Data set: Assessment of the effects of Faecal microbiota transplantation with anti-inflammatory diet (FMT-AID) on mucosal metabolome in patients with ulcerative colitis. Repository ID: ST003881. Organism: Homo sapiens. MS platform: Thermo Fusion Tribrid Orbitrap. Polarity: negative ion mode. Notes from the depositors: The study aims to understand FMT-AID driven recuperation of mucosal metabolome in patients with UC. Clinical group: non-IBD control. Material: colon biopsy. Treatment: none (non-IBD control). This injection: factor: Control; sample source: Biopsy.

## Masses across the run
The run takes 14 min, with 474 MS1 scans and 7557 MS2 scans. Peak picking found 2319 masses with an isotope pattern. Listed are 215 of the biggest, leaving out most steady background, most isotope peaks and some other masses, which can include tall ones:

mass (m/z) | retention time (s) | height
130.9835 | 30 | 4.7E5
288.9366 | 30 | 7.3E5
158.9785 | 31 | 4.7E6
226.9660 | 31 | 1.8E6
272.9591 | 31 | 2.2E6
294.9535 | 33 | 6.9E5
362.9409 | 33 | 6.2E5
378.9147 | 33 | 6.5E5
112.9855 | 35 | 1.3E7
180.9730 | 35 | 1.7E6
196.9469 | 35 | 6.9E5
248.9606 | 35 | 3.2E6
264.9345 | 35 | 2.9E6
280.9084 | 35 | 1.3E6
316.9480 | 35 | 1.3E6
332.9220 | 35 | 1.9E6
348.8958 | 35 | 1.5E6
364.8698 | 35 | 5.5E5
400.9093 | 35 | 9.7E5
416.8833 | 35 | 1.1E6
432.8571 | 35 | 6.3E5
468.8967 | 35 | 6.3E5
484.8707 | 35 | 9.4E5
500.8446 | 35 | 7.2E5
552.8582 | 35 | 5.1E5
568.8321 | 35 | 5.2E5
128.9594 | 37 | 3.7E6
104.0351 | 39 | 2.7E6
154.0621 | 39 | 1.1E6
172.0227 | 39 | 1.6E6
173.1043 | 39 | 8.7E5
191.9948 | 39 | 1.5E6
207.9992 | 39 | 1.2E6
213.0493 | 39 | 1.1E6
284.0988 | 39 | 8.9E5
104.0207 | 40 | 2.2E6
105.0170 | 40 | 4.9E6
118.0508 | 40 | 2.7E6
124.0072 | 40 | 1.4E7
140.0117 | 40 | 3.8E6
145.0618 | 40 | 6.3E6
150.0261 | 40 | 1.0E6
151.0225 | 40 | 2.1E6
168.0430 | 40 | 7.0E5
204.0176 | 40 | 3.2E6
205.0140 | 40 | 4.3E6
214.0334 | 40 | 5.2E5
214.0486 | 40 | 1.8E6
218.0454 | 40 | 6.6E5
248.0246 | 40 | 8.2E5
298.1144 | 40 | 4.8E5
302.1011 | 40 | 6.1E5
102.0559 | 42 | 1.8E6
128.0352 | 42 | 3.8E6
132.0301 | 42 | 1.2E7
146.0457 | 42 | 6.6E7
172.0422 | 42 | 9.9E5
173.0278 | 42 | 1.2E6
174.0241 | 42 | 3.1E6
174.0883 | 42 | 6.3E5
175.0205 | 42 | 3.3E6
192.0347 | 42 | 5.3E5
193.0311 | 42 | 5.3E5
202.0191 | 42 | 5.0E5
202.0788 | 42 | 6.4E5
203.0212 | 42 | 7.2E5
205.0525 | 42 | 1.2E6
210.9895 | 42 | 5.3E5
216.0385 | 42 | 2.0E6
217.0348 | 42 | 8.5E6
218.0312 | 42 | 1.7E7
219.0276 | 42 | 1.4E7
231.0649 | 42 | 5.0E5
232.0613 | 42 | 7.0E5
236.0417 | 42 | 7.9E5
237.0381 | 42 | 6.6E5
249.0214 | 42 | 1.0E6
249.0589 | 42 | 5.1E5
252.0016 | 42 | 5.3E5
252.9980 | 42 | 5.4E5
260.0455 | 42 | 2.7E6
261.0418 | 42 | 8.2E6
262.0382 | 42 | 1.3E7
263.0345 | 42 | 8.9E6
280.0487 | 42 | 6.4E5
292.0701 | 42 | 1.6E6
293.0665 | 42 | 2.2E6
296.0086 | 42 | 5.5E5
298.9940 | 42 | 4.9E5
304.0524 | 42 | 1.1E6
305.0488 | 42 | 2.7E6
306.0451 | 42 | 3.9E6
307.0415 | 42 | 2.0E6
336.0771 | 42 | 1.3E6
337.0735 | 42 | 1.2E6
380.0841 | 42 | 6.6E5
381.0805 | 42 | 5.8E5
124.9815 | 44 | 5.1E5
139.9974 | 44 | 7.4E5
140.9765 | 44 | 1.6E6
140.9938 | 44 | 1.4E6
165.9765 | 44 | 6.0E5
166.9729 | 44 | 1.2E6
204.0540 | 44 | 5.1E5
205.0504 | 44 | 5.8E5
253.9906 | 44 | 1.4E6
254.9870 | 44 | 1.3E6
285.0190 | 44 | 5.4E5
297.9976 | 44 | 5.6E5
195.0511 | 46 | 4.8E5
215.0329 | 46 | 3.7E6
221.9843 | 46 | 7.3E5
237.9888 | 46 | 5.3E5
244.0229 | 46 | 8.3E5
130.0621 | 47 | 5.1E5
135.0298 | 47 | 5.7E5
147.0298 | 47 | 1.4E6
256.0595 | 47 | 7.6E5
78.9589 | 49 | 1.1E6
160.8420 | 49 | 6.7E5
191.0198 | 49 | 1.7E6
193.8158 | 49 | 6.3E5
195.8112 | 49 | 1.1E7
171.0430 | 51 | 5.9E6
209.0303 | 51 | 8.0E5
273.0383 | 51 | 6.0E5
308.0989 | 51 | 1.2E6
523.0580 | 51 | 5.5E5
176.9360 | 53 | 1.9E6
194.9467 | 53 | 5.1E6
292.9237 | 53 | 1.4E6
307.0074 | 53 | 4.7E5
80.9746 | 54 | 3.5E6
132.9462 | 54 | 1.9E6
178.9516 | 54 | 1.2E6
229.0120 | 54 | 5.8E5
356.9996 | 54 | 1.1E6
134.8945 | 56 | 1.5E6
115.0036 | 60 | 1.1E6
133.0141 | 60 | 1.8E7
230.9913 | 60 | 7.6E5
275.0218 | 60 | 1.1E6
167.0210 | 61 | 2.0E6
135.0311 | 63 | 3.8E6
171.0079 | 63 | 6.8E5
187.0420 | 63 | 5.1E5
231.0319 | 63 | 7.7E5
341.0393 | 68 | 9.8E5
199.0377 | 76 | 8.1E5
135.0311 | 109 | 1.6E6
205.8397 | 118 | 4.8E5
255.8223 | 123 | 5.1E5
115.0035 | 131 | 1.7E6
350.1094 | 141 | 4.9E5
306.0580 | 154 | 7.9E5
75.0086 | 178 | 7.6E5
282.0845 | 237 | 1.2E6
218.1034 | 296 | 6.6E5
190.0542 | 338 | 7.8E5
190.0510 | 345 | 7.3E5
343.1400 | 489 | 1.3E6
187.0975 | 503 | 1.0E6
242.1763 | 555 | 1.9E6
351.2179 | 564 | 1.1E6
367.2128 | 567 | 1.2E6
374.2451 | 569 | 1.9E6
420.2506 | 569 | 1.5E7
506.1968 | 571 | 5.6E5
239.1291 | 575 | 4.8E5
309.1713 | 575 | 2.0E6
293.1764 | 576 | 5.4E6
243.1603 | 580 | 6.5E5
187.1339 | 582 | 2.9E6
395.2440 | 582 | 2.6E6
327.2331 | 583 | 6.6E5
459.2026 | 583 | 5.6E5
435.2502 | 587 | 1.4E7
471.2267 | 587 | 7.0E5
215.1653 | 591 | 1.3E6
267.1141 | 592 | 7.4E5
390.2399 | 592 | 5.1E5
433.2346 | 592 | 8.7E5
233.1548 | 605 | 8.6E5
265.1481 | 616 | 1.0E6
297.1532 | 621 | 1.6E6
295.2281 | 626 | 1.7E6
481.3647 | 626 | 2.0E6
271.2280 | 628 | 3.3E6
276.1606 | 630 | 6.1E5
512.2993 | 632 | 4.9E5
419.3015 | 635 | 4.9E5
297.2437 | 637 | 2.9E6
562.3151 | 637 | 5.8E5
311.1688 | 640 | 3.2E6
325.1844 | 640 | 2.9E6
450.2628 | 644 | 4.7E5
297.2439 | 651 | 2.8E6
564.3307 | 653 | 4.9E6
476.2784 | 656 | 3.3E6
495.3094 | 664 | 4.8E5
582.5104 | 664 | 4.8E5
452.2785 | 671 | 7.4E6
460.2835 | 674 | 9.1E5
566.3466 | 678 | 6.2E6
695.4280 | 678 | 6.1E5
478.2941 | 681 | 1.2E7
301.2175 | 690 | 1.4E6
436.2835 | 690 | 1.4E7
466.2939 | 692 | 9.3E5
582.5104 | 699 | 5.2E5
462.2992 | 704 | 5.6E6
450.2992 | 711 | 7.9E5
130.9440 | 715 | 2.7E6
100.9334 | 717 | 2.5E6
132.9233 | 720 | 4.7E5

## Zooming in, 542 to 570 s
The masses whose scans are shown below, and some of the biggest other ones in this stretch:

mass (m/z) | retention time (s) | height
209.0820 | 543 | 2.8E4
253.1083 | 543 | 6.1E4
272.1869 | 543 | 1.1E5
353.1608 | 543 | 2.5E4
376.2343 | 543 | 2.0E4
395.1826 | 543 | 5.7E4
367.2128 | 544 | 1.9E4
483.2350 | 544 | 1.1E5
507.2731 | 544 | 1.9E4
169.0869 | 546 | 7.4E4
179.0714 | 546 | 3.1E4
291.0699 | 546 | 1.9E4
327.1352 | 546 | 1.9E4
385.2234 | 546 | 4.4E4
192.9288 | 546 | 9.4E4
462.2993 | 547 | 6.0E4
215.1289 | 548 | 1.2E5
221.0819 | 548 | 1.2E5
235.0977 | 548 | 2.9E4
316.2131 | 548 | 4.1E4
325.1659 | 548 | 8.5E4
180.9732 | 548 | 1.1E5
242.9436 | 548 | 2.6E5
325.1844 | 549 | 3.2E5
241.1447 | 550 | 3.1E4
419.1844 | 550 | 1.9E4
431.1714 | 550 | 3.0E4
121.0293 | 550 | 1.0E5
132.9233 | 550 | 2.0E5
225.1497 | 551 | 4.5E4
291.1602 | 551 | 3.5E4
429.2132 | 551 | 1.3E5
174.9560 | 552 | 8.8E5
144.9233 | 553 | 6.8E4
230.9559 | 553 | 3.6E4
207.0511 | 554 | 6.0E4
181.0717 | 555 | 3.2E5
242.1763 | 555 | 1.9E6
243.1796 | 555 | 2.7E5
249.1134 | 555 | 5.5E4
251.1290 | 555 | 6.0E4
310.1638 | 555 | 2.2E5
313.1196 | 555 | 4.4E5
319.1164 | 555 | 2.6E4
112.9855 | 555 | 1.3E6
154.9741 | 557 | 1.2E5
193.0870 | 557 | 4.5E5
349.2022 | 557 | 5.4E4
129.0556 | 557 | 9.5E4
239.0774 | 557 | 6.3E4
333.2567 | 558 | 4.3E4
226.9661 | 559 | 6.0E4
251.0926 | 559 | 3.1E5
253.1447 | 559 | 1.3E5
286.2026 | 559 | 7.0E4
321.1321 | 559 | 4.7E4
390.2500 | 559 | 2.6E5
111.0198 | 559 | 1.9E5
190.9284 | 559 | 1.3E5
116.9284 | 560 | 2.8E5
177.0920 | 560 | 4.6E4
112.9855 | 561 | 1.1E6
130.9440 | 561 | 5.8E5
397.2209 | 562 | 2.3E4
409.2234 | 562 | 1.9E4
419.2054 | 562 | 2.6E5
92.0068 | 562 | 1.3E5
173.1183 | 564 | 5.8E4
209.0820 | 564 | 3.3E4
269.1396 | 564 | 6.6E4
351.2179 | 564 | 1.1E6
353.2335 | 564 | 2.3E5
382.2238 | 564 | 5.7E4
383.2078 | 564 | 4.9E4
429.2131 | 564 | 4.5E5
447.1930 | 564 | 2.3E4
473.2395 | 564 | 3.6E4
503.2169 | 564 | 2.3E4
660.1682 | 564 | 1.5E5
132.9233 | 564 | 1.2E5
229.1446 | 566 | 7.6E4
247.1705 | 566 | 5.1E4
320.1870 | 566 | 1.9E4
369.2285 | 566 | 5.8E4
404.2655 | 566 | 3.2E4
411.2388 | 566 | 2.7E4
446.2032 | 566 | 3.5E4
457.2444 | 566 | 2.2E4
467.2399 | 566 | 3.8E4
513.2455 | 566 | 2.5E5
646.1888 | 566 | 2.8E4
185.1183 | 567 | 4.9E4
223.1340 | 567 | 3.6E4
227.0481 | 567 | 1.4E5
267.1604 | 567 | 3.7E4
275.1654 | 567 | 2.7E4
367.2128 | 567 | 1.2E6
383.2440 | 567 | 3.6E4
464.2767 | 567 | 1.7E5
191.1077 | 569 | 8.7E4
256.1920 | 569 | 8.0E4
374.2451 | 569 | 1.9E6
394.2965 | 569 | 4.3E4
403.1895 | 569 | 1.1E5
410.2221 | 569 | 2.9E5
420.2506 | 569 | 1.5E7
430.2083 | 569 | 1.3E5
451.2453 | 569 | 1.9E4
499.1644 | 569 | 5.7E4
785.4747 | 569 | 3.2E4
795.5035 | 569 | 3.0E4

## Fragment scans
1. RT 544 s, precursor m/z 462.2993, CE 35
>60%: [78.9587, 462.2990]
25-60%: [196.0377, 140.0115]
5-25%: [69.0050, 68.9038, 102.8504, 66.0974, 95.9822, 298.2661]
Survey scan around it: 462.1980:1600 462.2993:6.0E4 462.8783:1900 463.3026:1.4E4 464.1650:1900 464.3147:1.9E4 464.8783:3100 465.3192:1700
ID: Likely formula C23H46NO6P ([M-H]-, ion C23H45NO6P-). Estimated probability 0.93. Class: Glycerophospholipids.
Peak assignments: 462.2990 = C23H45NO6P- (precursor) | 196.0377 = C5H11NO5P- | 140.0115 = C2H7NO4P- | 78.9587 = O3P-

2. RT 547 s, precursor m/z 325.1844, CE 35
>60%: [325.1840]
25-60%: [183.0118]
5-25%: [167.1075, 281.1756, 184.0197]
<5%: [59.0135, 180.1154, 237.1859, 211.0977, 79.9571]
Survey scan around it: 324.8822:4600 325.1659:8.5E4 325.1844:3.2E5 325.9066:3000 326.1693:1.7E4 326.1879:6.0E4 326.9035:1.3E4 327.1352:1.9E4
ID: Likely formula C18H30O3S ([M-H]-, ion C18H29O3S-). Estimated probability 0.97. Class: Benzene and substituted derivatives.
Structure candidates for C18H30O3S [M-H]-, most likely first: 4-dodecan-2-ylbenzenesulfonic acid, CCCCCCCCCCC(C)c1ccc(S(=O)(=O)O)cc1 (0.24) | 4-dodecan-3-ylbenzenesulfonic acid, CCCCCCCCCC(CC)c1ccc(S(=O)(=O)O)cc1 (0.23) | Dodecylbenzenesulfonic acid, CCCCCCCCCCCCc1ccc(S(=O)(=O)O)cc1 (0.05) | other (0.48)
Peak assignments: 325.1840 = C18H29O3S- (precursor) | 237.1859 = C15H25O2- (C3H4OS lost) | 184.0197 = C8H8O3S-• | 183.0118 = C8H7O3S- | 167.1075 = C10H15O2- | 59.0135 = C2H3O2-

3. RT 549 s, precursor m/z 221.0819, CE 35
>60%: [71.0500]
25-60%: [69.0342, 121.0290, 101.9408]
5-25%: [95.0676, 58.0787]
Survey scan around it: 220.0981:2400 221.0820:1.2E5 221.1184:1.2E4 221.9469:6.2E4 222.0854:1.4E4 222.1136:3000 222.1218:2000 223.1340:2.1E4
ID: Ion formula C12H13O4-; adduct and structure open. Estimated probability 1.00. Class: Benzene and substituted derivatives.
Peak assignments: 121.0290 = C7H5O2- | 71.0500 = C4H7O- | 69.0342 = C4H5O-

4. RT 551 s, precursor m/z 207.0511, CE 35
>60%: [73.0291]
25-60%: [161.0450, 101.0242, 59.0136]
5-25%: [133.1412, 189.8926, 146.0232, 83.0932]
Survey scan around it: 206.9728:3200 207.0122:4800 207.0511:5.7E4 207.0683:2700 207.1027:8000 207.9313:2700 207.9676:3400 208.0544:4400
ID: Ion formula C7H11O7-; adduct and structure open. Estimated probability 1.00.
Peak assignments: 161.0450 = C6H9O5- (CH2O2 lost) | 101.0242 = C4H5O3- | 73.0291 = C3H5O2- | 59.0136 = C2H3O2-

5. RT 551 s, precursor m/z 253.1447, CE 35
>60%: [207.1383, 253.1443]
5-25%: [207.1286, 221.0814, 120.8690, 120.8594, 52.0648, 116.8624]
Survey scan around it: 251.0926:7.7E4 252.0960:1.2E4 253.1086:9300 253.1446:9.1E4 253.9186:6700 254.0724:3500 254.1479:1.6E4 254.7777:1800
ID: Ion formula C14H21O4-; adduct and structure open. Estimated probability 0.97.
Peak assignments: 253.1443 = C14H21O4- (precursor) | 207.1383 = C13H19O2- (CH2O2 lost)

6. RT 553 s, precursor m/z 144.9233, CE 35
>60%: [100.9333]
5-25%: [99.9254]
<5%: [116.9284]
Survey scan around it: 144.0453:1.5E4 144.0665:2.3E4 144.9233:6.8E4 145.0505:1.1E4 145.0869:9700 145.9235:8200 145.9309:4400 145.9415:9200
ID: Reads as inorganic or metal-containing ion. Estimated probability 0.80.

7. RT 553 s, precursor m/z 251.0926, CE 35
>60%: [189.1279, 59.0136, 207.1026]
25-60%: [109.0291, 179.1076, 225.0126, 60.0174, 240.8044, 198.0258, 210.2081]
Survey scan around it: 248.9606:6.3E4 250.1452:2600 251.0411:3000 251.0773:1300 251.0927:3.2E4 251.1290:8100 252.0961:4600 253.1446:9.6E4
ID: Best ion formula, uncertain: C13H15O5-. Some main peaks are unassigned, so the spectrum may be mixed.

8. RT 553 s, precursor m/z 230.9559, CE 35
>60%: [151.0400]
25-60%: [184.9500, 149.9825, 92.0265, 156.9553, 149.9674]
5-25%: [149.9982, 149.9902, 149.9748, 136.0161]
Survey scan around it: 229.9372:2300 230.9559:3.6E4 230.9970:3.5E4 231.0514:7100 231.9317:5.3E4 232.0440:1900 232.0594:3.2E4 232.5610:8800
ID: Reads as inorganic or metal-containing ion. Estimated probability 0.80. The spectrum may be mixed.

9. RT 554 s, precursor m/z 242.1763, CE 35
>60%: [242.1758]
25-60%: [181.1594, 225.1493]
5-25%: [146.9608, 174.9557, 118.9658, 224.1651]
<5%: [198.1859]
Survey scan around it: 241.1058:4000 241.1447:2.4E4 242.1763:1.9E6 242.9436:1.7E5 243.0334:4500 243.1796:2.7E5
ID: Likely formula C13H25NO3 ([M-H]-, ion C13H24NO3-). Estimated probability 0.94. Class: Fatty Acyls.
Structure candidates for C13H25NO3 [M-H]-, most likely first: 13-amino-13-oxotridecanoic acid, NC(=O)CCCCCCCCCCCC(=O)O (in silico) (0.17) | other (0.83)
Peak assignments: 242.1758 = C13H24NO3- (precursor) | 225.1493 = C13H21O3- (NH3 lost) | 224.1651 = C13H22NO2- (H2O lost) | 198.1859 = C12H24NO- (CO2 lost) | 181.1594 = C12H21O- (CH3NO2 lost)

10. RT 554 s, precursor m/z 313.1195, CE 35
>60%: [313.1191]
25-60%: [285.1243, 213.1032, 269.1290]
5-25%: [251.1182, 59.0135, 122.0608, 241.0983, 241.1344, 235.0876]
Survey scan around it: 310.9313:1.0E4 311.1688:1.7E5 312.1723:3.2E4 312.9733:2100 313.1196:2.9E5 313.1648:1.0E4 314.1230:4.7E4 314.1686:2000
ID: Likely formula C17H18N2O4 ([M-H]-, ion C17H17N2O4-). Estimated probability 0.94.
Structure candidates for C17H18N2O4 [M-H]-, most likely first: C=CC1=C(C)C(=O)NC1=Cc1[nH]c(C=O)c(CCC(=O)O)c1C (0.29) | C=CC1=C(C)C(=Cc2[nH]c(C=O)c(CCC(=O)O)c2C)NC1=O (0.15) | other (0.56)
Peak assignments: 313.1191 = C17H17N2O4- (precursor) | 285.1243 = C16H17N2O3- (CO lost) | 269.1290 = C16H17N2O2- (CO2 lost) | 251.1182 = C16H15N2O- (CH2O3 lost) | 241.1344 = C15H17N2O- (C2O3 lost) | 241.0983 = C14H13N2O2- (C3H4O2 lost) | 235.0876 = C15H11N2O- (C2H6O3 lost) | 213.1032 = C13H13N2O- | 122.0608 = C7H8NO- | 59.0135 = C2H3O2-

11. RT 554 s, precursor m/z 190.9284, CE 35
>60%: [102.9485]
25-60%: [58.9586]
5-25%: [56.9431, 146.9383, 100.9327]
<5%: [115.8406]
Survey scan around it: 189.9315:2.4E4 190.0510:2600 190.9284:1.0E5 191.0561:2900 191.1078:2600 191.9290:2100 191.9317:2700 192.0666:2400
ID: Reads as inorganic or metal-containing ion. Estimated probability 0.80.

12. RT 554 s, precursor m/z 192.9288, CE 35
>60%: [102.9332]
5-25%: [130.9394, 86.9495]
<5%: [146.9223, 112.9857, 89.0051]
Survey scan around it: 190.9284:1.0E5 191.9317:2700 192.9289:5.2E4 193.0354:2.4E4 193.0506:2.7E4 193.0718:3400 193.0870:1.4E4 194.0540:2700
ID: Reads as inorganic or metal-containing ion. Estimated probability 0.80. The spectrum may be mixed.

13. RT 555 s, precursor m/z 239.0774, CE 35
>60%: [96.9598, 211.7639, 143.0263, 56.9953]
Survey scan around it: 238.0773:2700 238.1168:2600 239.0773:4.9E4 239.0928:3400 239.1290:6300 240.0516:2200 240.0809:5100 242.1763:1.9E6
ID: Best ion formula, uncertain: C8H15O8-. Some main peaks are unassigned, so the spectrum may be mixed.

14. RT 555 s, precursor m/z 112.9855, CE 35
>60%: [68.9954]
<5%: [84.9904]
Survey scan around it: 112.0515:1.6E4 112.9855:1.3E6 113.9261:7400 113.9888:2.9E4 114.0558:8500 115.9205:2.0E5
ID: Tentatively Trifluoroacetic acid, O=C(O)C(F)(F)F (C2HF3O2, [M-H]-). Estimated probability 0.60. Class: Carboxylic acids and derivatives.
Structure candidates for C2HF3O2 [M-H]-, most likely first: Trifluoroacetic acid, O=C(O)C(F)(F)F (0.60) | other (0.40)
Peak assignments: 84.9904 = CF3O- (CO lost) | 68.9954 = CF3- (CO2 lost)

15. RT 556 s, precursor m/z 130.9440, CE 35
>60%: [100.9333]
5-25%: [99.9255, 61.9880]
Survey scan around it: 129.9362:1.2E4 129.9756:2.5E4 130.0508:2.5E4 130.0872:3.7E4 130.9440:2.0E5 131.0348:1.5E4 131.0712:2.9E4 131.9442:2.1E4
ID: Reads as inorganic or metal-containing ion. Estimated probability 0.80.

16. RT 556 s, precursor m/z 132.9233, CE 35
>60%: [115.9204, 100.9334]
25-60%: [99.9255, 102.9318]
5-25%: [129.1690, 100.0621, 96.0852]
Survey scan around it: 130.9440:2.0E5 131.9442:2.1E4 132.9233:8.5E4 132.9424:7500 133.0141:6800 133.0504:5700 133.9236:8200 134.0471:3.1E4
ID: Reads as inorganic or metal-containing ion. Estimated probability 0.80.

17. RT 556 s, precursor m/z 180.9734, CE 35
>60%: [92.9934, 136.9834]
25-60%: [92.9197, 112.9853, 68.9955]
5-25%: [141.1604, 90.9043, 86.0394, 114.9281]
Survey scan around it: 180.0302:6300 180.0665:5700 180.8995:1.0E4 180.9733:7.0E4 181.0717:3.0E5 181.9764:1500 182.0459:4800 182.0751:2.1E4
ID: Reads as inorganic or metal-containing ion. Estimated probability 0.80. The spectrum may be mixed.

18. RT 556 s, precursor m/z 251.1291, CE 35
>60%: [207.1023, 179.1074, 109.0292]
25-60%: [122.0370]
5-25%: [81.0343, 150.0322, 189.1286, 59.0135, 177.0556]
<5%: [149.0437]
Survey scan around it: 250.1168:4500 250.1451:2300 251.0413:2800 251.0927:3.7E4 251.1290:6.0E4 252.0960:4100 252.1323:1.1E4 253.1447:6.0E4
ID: Likely formula C14H20O4 ([M-H]-, ion C14H19O4-). Estimated probability 0.96.
Peak assignments: 207.1023 = C12H15O3- (C2H4O lost) | 189.1286 = C13H17O- (CH2O3 lost) | 179.1074 = C11H15O2- (C3H4O2 lost) | 177.0556 = C10H9O3- (C4H10O lost) | 150.0322 = C8H6O3-• | 122.0370 = C7H6O2-• | 109.0292 = C6H5O2- | 81.0343 = C5H5O- | 59.0135 = C2H3O2-

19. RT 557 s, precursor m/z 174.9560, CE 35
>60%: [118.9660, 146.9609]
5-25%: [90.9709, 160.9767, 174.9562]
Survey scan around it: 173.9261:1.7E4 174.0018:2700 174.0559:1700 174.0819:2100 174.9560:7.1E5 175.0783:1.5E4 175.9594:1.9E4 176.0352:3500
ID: Likely calcium adduct ion: CaC3H3O6-. Estimated probability 0.89.

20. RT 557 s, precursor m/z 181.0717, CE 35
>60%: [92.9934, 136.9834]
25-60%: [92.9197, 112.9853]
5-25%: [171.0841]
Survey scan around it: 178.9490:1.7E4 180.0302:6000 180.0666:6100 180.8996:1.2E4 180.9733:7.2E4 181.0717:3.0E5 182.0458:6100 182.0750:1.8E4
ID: Best ion formula, uncertain: C6H13O6-. A better scan would help confirm this. Some main peaks are unassigned, so the spectrum may be mixed.

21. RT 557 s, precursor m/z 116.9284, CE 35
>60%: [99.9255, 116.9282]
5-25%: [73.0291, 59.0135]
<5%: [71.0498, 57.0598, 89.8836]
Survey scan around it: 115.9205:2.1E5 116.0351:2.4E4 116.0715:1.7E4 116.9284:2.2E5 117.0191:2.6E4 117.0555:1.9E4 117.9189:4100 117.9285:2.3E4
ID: Unknown.

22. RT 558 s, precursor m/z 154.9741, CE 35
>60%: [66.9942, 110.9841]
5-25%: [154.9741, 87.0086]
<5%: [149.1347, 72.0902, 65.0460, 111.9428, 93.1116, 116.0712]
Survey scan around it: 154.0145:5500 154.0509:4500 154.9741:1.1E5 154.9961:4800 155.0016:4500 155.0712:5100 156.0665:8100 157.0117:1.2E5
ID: Losses from the precursor: CO2 to 110.9841.

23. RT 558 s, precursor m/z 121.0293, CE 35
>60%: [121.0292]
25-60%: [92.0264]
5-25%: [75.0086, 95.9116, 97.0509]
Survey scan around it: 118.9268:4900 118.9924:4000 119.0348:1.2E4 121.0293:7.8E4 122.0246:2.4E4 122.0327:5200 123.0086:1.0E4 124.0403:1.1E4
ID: Best ion formula, uncertain: C7H5O2-.

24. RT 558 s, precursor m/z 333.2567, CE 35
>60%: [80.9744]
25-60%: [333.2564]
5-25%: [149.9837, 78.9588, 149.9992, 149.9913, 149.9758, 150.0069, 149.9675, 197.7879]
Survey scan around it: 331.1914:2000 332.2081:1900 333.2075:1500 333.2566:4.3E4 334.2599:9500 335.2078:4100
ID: Candidate ion formulas, none certain: C18H38O3P- 0.19.

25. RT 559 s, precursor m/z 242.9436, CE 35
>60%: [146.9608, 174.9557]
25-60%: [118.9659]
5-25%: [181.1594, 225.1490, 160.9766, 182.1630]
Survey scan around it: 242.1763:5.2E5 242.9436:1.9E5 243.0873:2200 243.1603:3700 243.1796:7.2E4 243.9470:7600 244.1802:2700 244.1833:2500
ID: Reads as inorganic or metal-containing ion. A better scan would help confirm this. Estimated probability 0.78.

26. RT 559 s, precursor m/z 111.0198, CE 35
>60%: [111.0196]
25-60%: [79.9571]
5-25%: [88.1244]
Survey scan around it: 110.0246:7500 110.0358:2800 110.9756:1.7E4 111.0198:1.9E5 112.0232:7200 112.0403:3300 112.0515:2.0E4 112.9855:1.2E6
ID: Best ion formula, uncertain: C4H3N2O2-. A better scan would help confirm this.

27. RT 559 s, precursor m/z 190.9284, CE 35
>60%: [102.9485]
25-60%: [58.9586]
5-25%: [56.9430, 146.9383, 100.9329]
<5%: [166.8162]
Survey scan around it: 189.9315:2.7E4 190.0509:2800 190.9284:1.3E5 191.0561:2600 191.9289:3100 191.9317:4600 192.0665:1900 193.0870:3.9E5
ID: Reads as inorganic or metal-containing ion. Estimated probability 0.80.

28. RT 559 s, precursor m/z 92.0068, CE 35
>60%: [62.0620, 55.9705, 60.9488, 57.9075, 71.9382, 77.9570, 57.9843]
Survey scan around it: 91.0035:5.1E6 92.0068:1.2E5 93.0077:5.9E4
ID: Reads as inorganic or metal-containing ion. Estimated probability 0.65.

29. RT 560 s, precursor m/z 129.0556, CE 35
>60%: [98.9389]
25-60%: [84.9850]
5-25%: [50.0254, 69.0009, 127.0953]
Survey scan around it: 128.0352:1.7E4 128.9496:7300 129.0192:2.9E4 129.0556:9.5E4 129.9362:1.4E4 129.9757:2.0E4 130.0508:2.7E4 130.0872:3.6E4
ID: Best ion formula, uncertain: C6H9O3-. A better scan would help confirm this. Some main peaks are unassigned, so the spectrum may be mixed.

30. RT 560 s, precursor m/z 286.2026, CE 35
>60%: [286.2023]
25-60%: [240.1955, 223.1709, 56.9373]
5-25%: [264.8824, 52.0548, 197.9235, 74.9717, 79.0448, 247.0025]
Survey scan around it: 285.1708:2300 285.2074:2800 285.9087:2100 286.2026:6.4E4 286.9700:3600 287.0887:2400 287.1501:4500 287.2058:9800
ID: Best ion formula, uncertain: C15H28NO4-. Some main peaks are unassigned, so the spectrum may be mixed.

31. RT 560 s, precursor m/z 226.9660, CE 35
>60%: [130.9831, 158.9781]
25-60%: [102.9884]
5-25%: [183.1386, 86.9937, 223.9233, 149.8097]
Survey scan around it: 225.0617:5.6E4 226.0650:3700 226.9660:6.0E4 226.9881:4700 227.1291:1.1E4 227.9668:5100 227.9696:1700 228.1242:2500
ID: Reads as inorganic or metal-containing ion. A better scan would help confirm this. Estimated probability 0.78.

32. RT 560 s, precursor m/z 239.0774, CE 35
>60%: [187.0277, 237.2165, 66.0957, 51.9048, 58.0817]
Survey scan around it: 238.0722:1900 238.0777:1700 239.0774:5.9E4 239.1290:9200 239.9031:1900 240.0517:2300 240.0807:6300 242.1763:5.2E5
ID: Ion formula C8H15O8-; adduct and structure open. A better scan would help confirm this. Some main peaks are unassigned, so the spectrum may be mixed.

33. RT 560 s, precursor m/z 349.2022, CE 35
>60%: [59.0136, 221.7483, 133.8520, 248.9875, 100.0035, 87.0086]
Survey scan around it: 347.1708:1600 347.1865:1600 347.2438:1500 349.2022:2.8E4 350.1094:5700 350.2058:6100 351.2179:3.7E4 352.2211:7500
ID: Ion formula C20H29O5-; adduct and structure open. Some main peaks are unassigned, so the spectrum may be mixed.

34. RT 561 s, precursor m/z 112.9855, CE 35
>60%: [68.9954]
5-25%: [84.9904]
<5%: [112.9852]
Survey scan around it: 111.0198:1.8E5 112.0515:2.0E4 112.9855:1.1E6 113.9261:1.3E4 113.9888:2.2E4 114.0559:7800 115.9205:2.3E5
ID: Best ion formula, uncertain: C2F3O2-. Estimated probability 0.54.
Structure candidates for C2HF3O2 [M-H]-, most likely first: Trifluoroacetic acid, O=C(O)C(F)(F)F (0.49) | other (0.51)
Peak assignments: 112.9852 = C2F3O2- (precursor) | 84.9904 = CF3O- (CO lost) | 68.9954 = CF3- (CO2 lost)

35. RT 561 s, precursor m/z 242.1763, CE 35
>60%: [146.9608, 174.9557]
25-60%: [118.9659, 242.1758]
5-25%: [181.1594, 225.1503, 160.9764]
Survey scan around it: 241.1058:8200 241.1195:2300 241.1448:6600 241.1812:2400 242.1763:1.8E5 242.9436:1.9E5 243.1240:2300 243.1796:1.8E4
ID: Likely formula C13H25NO3 ([M-H]-, ion C13H24NO3-). Some main peaks are unassigned, so the spectrum may be mixed.

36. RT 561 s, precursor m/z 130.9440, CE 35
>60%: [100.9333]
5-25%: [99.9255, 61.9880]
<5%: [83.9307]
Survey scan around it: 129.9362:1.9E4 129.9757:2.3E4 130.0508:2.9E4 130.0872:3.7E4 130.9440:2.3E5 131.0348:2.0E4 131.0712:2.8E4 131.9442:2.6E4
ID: Reads as inorganic or metal-containing ion. Estimated probability 0.80.

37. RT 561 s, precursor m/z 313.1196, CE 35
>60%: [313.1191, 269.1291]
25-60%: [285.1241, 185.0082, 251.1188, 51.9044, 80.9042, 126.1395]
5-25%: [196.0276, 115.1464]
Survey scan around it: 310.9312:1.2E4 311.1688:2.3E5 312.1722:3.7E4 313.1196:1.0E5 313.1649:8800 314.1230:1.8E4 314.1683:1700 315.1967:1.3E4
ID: Best ion formula, uncertain: C17H17N2O4-. Estimated probability 0.51.
Peak assignments: 313.1191 = C17H17N2O4- (precursor) | 285.1241 = C16H17N2O3- (CO lost) | 269.1291 = C16H17N2O2- (CO2 lost) | 251.1188 = C16H15N2O- (CH2O3 lost)

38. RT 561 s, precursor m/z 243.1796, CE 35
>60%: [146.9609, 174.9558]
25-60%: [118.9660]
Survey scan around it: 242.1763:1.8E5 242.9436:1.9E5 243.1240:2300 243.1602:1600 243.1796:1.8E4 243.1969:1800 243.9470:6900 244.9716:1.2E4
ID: Ion formula C13H24NO3-; adduct and structure open. What was isolated is the M+1 isotope of that ion. The spectrum may be mixed.

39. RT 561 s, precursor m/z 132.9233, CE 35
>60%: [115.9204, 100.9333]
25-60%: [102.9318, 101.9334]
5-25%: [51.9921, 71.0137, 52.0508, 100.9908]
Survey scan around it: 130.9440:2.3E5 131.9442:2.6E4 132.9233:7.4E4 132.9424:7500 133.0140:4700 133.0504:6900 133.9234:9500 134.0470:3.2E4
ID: Reads as inorganic or metal-containing ion. Estimated probability 0.80.

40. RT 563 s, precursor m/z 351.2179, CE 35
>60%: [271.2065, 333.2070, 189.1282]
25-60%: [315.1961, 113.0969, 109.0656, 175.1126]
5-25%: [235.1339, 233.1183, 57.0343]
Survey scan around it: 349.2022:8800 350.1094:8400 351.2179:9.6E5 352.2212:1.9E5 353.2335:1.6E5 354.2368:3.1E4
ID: [M-H]- of Prostaglandin E2 (C20H32O5); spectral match. CCCCCC(O)C=CC1C(O)CC(=O)C1CC=CCCCC(=O)O Could also be prostaglandin h2 (CCCCCC(O)C=CC1C2CC(OO2)C1CC=CCCCC(=O)O). Belongs to Lipids and lipid-like molecules > Fatty Acyls.
Peak assignments: 333.2070 = C20H29O4- (H2O lost) | 315.1961 = C20H27O3- (2 H2O lost) | 271.2065 = C19H27O- (CH4O4 lost) | 235.1339 = C14H19O3- | 233.1183 = C14H17O3- | 189.1282 = C13H17O- | 175.1126 = C12H15O- | 113.0969 = C7H13O- | 109.0656 = C7H9O- | 57.0343 = C3H5O-

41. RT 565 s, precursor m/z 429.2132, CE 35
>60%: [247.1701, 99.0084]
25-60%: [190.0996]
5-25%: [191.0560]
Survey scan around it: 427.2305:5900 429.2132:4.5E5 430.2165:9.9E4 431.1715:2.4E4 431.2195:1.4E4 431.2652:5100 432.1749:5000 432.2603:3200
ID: Best ion formula, uncertain: C21H33O9-. Estimated probability 0.83.
Peak assignments: 247.1701 = C16H23O2- | 191.0560 = C7H11O6- | 190.0996 = C12H14O2-• | 99.0084 = C4H3O3-

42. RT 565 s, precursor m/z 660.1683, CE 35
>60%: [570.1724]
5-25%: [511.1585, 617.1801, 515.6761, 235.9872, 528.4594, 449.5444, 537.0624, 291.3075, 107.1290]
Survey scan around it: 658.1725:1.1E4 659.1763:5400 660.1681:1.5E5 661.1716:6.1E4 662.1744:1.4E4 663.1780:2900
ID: Candidate ion formulas, none certain: C27H35NO16P- 0.23.

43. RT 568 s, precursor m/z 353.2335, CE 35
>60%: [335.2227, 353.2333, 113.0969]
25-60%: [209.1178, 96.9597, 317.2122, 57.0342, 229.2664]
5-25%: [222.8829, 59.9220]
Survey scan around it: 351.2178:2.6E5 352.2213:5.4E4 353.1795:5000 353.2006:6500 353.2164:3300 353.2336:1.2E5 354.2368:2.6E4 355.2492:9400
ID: Likely formula C20H34O5 ([M-H]-, ion C20H33O5-). Estimated probability 0.99.
Structure candidates for C20H34O5 [M-H]-, most likely first: 13,14-dihydro-15-keto Prostaglandin E1, CCCCCC(=O)CCC1C(O)CC(=O)C1CCCCCCC(=O)O (0.13) | 13,14-dihydro-15-keto Prostaglandin D1, CCCCCC(=O)CCC1C(=O)CC(O)C1CCCCCCC(=O)O (0.05) | 13,14-dihydro-15-keto-PGF2alpha (LMFA03010027), CCCCCC(=O)CCC1C(O)CC(O)C1CC=CCCCC(=O)O (0.04) | other (0.78)
Peak assignments: 353.2333 = C20H33O5- (precursor) | 335.2227 = C20H31O4- (H2O lost) | 317.2122 = C20H29O3- (2 H2O lost) | 209.1178 = C12H17O3- | 113.0969 = C7H13O- | 57.0342 = C3H5O-

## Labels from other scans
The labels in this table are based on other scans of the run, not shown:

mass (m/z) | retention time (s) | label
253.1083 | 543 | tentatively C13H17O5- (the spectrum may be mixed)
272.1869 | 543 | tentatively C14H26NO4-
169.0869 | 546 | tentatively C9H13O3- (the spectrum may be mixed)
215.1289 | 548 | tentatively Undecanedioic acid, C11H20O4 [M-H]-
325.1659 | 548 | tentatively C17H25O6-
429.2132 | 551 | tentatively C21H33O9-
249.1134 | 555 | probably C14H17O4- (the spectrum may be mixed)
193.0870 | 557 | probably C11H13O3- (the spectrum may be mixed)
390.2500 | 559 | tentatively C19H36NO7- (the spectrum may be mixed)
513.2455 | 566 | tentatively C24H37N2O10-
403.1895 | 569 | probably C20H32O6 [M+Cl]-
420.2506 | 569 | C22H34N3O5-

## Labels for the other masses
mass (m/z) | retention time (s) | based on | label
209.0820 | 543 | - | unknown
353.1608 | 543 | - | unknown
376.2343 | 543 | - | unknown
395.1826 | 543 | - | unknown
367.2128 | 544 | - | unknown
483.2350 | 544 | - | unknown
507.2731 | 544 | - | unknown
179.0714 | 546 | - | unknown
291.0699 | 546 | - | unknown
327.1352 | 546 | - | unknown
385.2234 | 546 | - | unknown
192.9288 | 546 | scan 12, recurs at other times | probably an inorganic or metal-containing ion (perhaps background, or a peak's tail)
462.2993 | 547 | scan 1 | probably C23H46NO6P [M-H]-
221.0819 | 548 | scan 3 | C12H13O4-
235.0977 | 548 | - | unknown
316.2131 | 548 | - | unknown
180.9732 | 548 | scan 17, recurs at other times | probably an inorganic or metal-containing ion (perhaps background, or a peak's tail)
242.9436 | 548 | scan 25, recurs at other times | probably an inorganic or metal-containing ion (perhaps background, or a peak's tail)
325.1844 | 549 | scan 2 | probably C18H30O3S [M-H]-
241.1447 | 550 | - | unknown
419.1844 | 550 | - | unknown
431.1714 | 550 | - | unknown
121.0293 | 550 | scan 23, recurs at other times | tentatively C7H5O2- (perhaps background, or a peak's tail)
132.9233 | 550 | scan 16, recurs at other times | probably an inorganic or metal-containing ion (perhaps background, or a peak's tail)
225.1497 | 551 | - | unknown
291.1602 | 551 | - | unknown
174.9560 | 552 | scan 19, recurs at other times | probably a calcium adduct ion (perhaps background, or a peak's tail)
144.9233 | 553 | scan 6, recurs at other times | probably an inorganic or metal-containing ion (perhaps background, or a peak's tail)
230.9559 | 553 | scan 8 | probably an inorganic or metal-containing ion
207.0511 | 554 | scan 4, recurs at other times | C7H11O7- (perhaps background, or a peak's tail)
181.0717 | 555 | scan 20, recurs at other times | tentatively C6H13O6- (the spectrum may be mixed) (perhaps background, or a peak's tail)
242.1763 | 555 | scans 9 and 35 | probably C13H25NO3 [M-H]-
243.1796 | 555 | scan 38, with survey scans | probably an isotope peak of 242.1763
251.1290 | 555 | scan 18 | probably C14H20O4 [M-H]-
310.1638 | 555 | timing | probably [M-H+HCOONa]- of the molecule that gives 242.1763 (C13H25NO3)
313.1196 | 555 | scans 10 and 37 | probably C17H18N2O4 [M-H]-
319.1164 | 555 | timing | probably [M-H+HCOONa]- of the molecule that gives 251.1290 (C14H20O4)
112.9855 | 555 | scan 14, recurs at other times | tentatively Trifluoroacetic acid, C2HF3O2 [M-H]-, usually a lab contaminant (perhaps background, or a peak's tail)
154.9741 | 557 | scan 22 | unknown
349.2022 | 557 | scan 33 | probably C20H29O5- (the spectrum may be mixed)
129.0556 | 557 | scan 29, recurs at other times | tentatively C6H9O3- (the spectrum may be mixed) (perhaps background, or a peak's tail)
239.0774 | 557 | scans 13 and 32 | tentatively C8H15O8- (the spectrum may be mixed)
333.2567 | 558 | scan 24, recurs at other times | unknown (perhaps background, or a peak's tail)
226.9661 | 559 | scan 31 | probably an inorganic or metal-containing ion
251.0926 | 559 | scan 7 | tentatively C13H15O5- (the spectrum may be mixed)
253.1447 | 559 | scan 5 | C14H21O4-
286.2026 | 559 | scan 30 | tentatively C15H28NO4- (the spectrum may be mixed)
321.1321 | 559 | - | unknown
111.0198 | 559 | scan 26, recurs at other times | tentatively C4H3N2O2- (perhaps background, or a peak's tail)
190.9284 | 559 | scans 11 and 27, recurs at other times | probably an inorganic or metal-containing ion (perhaps background, or a peak's tail)
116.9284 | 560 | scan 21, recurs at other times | unknown (perhaps background, or a peak's tail)
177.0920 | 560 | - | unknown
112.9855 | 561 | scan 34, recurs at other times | tentatively C2F3O2- (perhaps background, or a peak's tail)
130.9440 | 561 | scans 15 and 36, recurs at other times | probably an inorganic or metal-containing ion (perhaps background, or a peak's tail)
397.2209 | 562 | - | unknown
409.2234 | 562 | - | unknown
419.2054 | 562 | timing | probably [M-H+HCOONa]- of the molecule that gives 351.2179 (putatively Prostaglandin E2 or an isomer)
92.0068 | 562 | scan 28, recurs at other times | probably an inorganic or metal-containing ion (perhaps background, or a peak's tail)
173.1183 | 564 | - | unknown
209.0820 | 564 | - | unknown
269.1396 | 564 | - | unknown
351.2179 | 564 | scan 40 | putatively Prostaglandin E2 or an isomer, C20H32O5 [M-H]-
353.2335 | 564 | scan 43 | probably C20H34O5 [M-H]-
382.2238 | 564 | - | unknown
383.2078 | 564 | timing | probably [M-H]- of the molecule that gives 429.2131 (tentatively C20H32O7)
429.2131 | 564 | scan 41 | tentatively C21H33O9-, which with 383.2078, 446.2032 and 247.1705 fits [M+HCOO]- of C20H32O7
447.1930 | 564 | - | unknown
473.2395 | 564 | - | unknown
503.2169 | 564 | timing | probably [M+Cl]- of the molecule that gives 513.2455 (tentatively C23H36N2O8)
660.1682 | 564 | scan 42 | unknown
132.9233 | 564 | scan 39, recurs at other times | probably an inorganic or metal-containing ion (perhaps background, or a peak's tail)
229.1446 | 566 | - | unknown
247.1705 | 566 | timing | probably an in-source fragment of the molecule that gives 429.2131 (tentatively C20H32O7)
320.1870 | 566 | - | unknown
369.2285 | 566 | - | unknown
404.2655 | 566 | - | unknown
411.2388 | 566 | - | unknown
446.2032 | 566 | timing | probably [M+NO3]- of the molecule that gives 429.2131 (tentatively C20H32O7)
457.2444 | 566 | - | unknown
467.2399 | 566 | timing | probably [M-H]- of the molecule that gives 513.2455 (tentatively C23H36N2O8)
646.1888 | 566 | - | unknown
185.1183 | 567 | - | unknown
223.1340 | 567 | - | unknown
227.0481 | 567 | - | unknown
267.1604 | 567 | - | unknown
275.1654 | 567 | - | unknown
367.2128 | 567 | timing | probably [M-H]- of the molecule that gives 403.1895 (C20H32O6)
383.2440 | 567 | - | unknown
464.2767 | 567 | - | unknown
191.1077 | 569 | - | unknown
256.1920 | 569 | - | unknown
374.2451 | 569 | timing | probably [M-H]- of the molecule that gives 420.2506 (C21H33N3O3)
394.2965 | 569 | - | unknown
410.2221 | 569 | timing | probably [M+Cl]- of the molecule that gives 420.2506 (C21H33N3O3)
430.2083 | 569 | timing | probably [M+NO3]- of the molecule that gives 403.1895 (C20H32O6)
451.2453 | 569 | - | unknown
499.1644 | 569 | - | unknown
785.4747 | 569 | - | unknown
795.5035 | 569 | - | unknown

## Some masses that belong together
- At 555 s, 2 masses probably come from one molecule, C13H25NO3: 242.1763 [M-H]- and 310.1638 [M-H+HCOONa]-.
- At 555 s, 2 masses probably come from one molecule, C14H20O4: 251.1290 [M-H]- and 319.1164 [M-H+HCOONa]-.
- At 564 s, 2 masses probably come from one molecule, putatively Prostaglandin E2 or an isomer (C20H32O5): 351.2179 [M-H]- and 419.2054 [M-H+HCOONa]-.
- At 564 s, 4 masses probably come from one molecule, C20H32O7: 429.2131 [M+HCOO]-, 383.2078 [M-H]-, 446.2032 [M+NO3]- and 247.1705 fragment.
- At 566 s, 3 masses probably come from one molecule, C23H36N2O8: 513.2455 [M+HCOO]-, 467.2399 [M-H]- and 503.2169 [M+Cl]-.
- At 569 s, 3 masses probably come from one molecule, C20H32O6: 403.1895 [M+Cl]-, 367.2128 [M-H]- and 430.2083 [M+NO3]-.
- At 569 s, 3 masses probably come from one molecule, C21H33N3O3: 420.2506 [M+HCOO]-, 374.2451 [M-H]- and 410.2221 [M+Cl]-.